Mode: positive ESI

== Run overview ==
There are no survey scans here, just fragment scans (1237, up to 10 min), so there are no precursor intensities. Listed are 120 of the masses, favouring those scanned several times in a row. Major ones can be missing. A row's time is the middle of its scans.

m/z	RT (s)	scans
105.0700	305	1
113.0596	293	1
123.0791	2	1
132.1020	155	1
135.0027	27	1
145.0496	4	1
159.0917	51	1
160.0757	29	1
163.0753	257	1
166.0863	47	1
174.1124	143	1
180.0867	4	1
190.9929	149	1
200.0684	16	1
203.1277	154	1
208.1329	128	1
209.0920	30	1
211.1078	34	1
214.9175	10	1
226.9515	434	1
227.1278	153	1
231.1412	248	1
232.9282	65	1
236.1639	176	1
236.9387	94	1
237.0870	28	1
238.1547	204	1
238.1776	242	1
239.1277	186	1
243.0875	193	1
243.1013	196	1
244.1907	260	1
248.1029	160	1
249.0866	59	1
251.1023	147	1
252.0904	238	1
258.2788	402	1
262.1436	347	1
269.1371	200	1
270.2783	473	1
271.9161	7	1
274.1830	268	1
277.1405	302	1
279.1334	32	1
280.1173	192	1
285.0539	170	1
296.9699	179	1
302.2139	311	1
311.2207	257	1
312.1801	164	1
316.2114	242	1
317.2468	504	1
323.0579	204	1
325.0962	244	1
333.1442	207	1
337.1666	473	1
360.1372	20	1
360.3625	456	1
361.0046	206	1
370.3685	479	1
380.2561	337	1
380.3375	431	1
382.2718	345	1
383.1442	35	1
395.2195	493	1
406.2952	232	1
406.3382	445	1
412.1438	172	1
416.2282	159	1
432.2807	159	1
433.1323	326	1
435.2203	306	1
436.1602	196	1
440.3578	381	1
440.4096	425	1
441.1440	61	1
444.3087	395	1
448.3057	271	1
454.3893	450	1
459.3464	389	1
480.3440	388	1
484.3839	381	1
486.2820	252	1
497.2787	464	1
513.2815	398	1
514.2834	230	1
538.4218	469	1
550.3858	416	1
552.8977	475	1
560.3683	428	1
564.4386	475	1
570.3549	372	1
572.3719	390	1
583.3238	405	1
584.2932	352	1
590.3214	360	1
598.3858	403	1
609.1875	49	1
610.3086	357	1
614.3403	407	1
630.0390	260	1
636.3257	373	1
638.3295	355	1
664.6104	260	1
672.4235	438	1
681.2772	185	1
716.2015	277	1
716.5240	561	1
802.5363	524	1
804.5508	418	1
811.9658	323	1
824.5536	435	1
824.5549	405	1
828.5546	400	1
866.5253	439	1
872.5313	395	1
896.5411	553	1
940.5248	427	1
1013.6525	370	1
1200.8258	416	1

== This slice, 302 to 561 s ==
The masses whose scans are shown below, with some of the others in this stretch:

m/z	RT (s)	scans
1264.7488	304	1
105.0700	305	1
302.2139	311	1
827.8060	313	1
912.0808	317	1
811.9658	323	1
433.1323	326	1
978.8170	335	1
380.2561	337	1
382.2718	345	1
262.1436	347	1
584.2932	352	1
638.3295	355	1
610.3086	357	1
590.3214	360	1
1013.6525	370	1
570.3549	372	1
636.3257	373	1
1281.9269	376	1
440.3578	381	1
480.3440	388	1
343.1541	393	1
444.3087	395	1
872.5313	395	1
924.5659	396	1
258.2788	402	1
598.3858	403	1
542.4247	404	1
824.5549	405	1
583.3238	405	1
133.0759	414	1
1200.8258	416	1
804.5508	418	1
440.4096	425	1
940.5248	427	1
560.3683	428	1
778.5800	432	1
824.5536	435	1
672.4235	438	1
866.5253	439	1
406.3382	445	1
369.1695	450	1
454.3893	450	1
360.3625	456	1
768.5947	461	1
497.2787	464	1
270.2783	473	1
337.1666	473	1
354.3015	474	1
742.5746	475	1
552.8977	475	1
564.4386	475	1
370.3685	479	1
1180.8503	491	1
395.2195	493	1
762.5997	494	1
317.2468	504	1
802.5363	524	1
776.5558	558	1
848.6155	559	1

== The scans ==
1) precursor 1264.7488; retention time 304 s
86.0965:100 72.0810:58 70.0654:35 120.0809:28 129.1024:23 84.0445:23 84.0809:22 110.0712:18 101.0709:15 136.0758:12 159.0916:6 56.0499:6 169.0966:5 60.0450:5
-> Small ions: 159.0916 C10H11N2+, 136.0758 C8H10NO+, 129.1024 C6H13N2O+, 120.0809 C8H10N+, 110.0712 C5H8N3+, 101.0709 C4H9N2O+, 86.0965 C5H12N+, 84.0809 C5H10N+, 84.0445 C4H6NO+, 72.0810 C4H10N+, 70.0654 C4H8N+, 56.0499 C3H6N+. Often a marker: 120.0809 (phenylalanine immonium), 110.0712 (histidine immonium), 86.0965 (leucine or isoleucine immonium); isomers are possible.

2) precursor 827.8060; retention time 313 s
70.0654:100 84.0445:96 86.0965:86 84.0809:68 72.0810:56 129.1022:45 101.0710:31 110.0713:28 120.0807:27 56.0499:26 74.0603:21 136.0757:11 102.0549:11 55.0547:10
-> Small ions: 136.0757 C8H10NO+, 129.1022 C6H13N2O+, 120.0807 C8H10N+, 110.0713 C5H8N3+, 102.0549 C4H8NO2+, 101.0710 C4H9N2O+, 86.0965 C5H12N+, 84.0809 C5H10N+, 84.0445 C4H6NO+, 74.0603 C3H8NO+, 72.0810 C4H10N+, 70.0654 C4H8N+, 56.0499 C3H6N+, 55.0547 C4H7+. Often a marker: 120.0807 (phenylalanine immonium), 110.0713 (histidine immonium), 86.0965 (leucine or isoleucine immonium); isomers are possible.

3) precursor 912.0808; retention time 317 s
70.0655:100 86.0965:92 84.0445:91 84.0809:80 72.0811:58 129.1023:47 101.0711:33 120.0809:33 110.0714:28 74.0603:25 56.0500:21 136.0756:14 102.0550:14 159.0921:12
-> Small ions: 159.0921 C10H11N2+, 136.0756 C8H10NO+, 129.1023 C6H13N2O+, 120.0809 C8H10N+, 110.0714 C5H8N3+, 102.0550 C4H8NO2+, 101.0711 C4H9N2O+, 86.0965 C5H12N+, 84.0809 C5H10N+, 84.0445 C4H6NO+, 74.0603 C3H8NO+, 72.0811 C4H10N+, 70.0655 C4H8N+, 56.0500 C3H6N+. Often a marker: 120.0809 (phenylalanine immonium), 110.0714 (histidine immonium), 86.0965 (leucine or isoleucine immonium); isomers are possible.

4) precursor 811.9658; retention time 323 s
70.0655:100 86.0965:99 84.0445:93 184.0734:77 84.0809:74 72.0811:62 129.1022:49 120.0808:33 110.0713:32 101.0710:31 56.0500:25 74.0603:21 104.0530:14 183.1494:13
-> Small ions: 129.1022 C6H13N2O+, 120.0808 C8H10N+, 110.0713 C5H8N3+, 101.0710 C4H9N2O+, 86.0965 C5H12N+, 84.0809 C5H10N+, 84.0445 C4H6NO+, 74.0603 C3H8NO+, 72.0811 C4H10N+, 70.0655 C4H8N+, 56.0500 C3H6N+. Often a marker: 120.0808 (phenylalanine immonium), 110.0713 (histidine immonium), 84.0809 (lysine or pipecolate immonium); isomers are possible.

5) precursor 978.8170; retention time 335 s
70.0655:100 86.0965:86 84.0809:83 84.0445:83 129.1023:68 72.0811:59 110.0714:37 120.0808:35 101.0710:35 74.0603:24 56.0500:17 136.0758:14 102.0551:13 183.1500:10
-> Small ions: 136.0758 C8H10NO+, 129.1023 C6H13N2O+, 120.0808 C8H10N+, 110.0714 C5H8N3+, 102.0551 C4H8NO2+, 101.0710 C4H9N2O+, 86.0965 C5H12N+, 84.0809 C5H10N+, 84.0445 C4H6NO+, 74.0603 C3H8NO+, 72.0811 C4H10N+, 70.0655 C4H8N+, 56.0500 C3H6N+. Often a marker: 120.0808 (phenylalanine immonium), 110.0714 (histidine immonium), 86.0965 (leucine or isoleucine immonium); isomers are possible.

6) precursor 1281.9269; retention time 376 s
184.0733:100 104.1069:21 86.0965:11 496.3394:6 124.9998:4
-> Small ions: 104.1069 C5H14NO+, 86.0965 C5H12N+. Often a marker: 104.1069 (choline); isomers are possible.

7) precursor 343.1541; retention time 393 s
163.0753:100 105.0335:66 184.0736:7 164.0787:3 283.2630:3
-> Composition C20H23O5+; not identified further. Likely class: Benzene and substituted derivatives.
Peak assignments:
  163.0753 C10H11O2+
  105.0335 C7H5O+

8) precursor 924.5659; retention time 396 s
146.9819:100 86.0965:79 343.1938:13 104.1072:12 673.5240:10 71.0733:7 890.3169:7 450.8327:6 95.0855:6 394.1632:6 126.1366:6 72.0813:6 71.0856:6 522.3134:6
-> Small ions: 104.1072 C5H14NO+, 95.0855 C7H11+, 86.0965 C5H12N+, 72.0813 C4H10N+, 71.0856 C5H11+. Often a marker: 86.0965 (leucine or isoleucine immonium); isomers are possible.

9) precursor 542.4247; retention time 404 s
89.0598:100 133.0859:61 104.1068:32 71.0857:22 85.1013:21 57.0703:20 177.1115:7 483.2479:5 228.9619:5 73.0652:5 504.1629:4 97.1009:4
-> Composition C27H60NO9+; not identified further. Likely class: Organooxygen compounds.
Peak assignments:
  177.1115 C8H17O4+
  133.0859 C6H13O3+
  97.1009 C7H13+
  89.0598 C4H9O2+
  85.1013 C6H13+
  73.0652 C4H9O+
  71.0857 C5H11+
  57.0703 C4H9+

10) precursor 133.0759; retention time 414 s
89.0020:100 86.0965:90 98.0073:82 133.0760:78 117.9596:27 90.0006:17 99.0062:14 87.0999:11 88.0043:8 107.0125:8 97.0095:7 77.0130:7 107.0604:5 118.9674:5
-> Ion formula probably C8H9N2+. The call may need more than this one scan. Much of the strong signal is not assigned to this ion.

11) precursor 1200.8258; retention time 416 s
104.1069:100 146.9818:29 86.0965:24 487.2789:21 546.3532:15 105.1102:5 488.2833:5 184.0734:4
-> Small ions: 104.1069 C5H14NO+, 86.0965 C5H12N+. Often a marker: 104.1069 (choline); isomers are possible.

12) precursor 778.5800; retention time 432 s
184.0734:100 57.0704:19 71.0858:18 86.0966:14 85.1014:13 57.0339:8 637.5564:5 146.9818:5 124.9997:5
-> Small ions: 86.0966 C5H12N+, 85.1014 C6H13+, 71.0858 C5H11+, 57.0704 C4H9+, 57.0339 C3H5O+.

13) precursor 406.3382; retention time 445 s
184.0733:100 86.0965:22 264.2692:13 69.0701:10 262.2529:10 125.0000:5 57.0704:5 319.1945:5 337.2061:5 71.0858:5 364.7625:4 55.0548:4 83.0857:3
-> Small ions: 86.0965 C5H12N+, 69.0701 C5H9+, 57.0704 C4H9+.

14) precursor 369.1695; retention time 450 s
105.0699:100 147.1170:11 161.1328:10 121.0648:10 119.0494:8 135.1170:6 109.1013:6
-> Composition C22H25O5+; not identified further.
Candidates for C22H24O5 [M+H]+, with the chance of each:
  Cc1ccc(C2OCC3OC4COC(c5ccc(C)cc5)OC4C3O2)cc1 (in silico): 0.07
  Cc1ccc(COC2COC3C(OC(=O)c4ccc(C)cc4)COC23)cc1: 0.06
  Cc1ccc(C2OCC3OCC4OC(c5ccc(C)cc5)OC4C3O2)cc1 (in silico): 0.03
  something else: 0.84
Peak assignments:
  161.1328 C12H17+
  147.1170 C11H15+
  135.1170 C10H15+
  121.0648 C8H9O+
  119.0494 C8H7O+
  109.1013 C8H13+
  105.0699 C8H9+

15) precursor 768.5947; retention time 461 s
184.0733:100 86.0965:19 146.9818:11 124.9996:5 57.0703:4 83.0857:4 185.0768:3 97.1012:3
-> Composition C44H83NO7P+; not identified further. Likely class: Glycerophospholipids.
Peak assignments:
  184.0733 C5H15NO4P+
  124.9996 C2H6O4P+
  86.0965 C5H12N+
  57.0703 C4H9+

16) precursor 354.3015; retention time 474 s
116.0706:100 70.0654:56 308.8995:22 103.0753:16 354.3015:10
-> Composition C21H40NO3+; not identified further. Likely class: Carboxylic acids and derivatives.
Peak assignments:
  354.3015 C21H40NO3+ (precursor)
  116.0706 C5H10NO2+
  103.0753 C5H11O2+
  70.0654 C4H8N+

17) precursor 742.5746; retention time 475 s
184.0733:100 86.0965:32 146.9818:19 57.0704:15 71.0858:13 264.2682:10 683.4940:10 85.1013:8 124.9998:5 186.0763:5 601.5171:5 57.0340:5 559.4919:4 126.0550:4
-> Likely formula C42H80NO7P ([M+H]+, ion C42H81NO7P+). Likely class: Glycerophospholipids.
Peak assignments:
  601.5171 C39H69O4+
  264.2682 C18H34N+
  184.0733 C5H15NO4P+
  126.0550 C6H8NO2+
  124.9998 C2H6O4P+
  86.0965 C5H12N+
  85.1013 C6H13+
  71.0858 C5H11+
  57.0704 C4H9+
  57.0340 C3H5O+

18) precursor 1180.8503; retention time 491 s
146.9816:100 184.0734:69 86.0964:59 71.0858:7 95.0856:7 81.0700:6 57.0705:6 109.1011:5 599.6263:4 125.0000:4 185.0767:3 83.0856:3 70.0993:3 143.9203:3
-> Small ions: 95.0856 C7H11+, 86.0964 C5H12N+, 81.0700 C6H9+, 71.0858 C5H11+, 57.0705 C4H9+.

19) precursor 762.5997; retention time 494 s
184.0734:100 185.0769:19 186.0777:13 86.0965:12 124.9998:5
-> [M+H]+ of PC 34:0, C42H84NO8P (rule-based lipid annotation).
Peak assignments:
  184.0734 C5H15NO4P+
  124.9998 C2H6O4P+
  86.0965 C5H12N+

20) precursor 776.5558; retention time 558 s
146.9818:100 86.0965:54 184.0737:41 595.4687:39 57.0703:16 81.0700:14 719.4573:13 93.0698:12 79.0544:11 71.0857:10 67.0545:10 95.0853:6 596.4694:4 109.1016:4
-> Ion formula probably C45H79NO7P+. Likely class: Glycerophospholipids. A better scan would help confirm this.
Peak assignments:
  595.4687 C32H68O7P+
  184.0737 C5H15NO4P+
  95.0853 C7H11+
  93.0698 C7H9+
  86.0965 C5H12N+
  81.0700 C6H9+
  79.0544 C6H7+
  71.0857 C5H11+
  67.0545 C5H7+
  57.0703 C4H9+

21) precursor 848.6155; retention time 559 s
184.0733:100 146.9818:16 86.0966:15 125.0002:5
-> Likely formula C49H86NO8P ([M+H]+, ion C49H87NO8P+). Likely class: Glycerophospholipids.
Peak assignments:
  184.0733 C5H15NO4P+
  125.0002 C2H6O4P+
  86.0966 C5H12N+

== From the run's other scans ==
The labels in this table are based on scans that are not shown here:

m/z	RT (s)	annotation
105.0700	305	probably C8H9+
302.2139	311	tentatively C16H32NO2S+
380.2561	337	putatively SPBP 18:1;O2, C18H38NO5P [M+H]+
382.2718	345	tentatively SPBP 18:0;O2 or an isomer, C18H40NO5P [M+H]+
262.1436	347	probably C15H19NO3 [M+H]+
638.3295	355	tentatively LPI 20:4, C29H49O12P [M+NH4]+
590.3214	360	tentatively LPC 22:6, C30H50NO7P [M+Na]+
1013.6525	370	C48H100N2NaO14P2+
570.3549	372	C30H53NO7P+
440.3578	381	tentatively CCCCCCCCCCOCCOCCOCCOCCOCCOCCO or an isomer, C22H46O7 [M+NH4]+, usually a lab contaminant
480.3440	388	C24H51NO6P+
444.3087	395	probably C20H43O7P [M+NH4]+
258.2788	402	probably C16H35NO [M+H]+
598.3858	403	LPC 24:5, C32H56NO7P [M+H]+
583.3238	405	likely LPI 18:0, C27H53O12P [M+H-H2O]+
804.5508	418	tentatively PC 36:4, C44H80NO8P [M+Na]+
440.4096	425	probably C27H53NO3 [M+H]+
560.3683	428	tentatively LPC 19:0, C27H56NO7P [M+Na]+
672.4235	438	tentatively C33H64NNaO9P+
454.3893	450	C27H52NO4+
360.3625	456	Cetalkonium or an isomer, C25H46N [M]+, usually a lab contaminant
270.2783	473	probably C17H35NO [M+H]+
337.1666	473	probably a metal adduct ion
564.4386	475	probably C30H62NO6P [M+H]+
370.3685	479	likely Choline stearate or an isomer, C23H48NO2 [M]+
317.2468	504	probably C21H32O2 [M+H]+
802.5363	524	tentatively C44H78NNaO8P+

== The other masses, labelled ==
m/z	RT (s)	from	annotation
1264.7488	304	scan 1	not assigned
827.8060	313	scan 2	not assigned
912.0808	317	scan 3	not assigned
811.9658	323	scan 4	not assigned
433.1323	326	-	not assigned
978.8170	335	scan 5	not assigned
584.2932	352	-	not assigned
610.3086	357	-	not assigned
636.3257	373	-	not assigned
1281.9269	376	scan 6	not assigned
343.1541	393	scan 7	C20H23O5+
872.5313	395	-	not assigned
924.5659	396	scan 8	not assigned
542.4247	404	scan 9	C27H60NO9+
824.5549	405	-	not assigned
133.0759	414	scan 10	tentatively C8H9N2+ (the spectrum may be mixed)
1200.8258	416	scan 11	not assigned
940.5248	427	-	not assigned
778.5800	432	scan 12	not assigned
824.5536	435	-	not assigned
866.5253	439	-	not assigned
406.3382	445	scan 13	not assigned
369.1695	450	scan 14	C22H25O5+
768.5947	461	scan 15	C44H83NO7P+
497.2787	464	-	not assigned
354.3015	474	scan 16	C21H40NO3+
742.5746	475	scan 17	probably C42H80NO7P [M+H]+
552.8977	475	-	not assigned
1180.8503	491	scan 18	not assigned
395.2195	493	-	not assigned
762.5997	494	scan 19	PC 34:0, C42H84NO8P [M+H]+
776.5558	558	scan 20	tentatively C45H79NO7P+
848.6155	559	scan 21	probably C49H86NO8P [M+H]+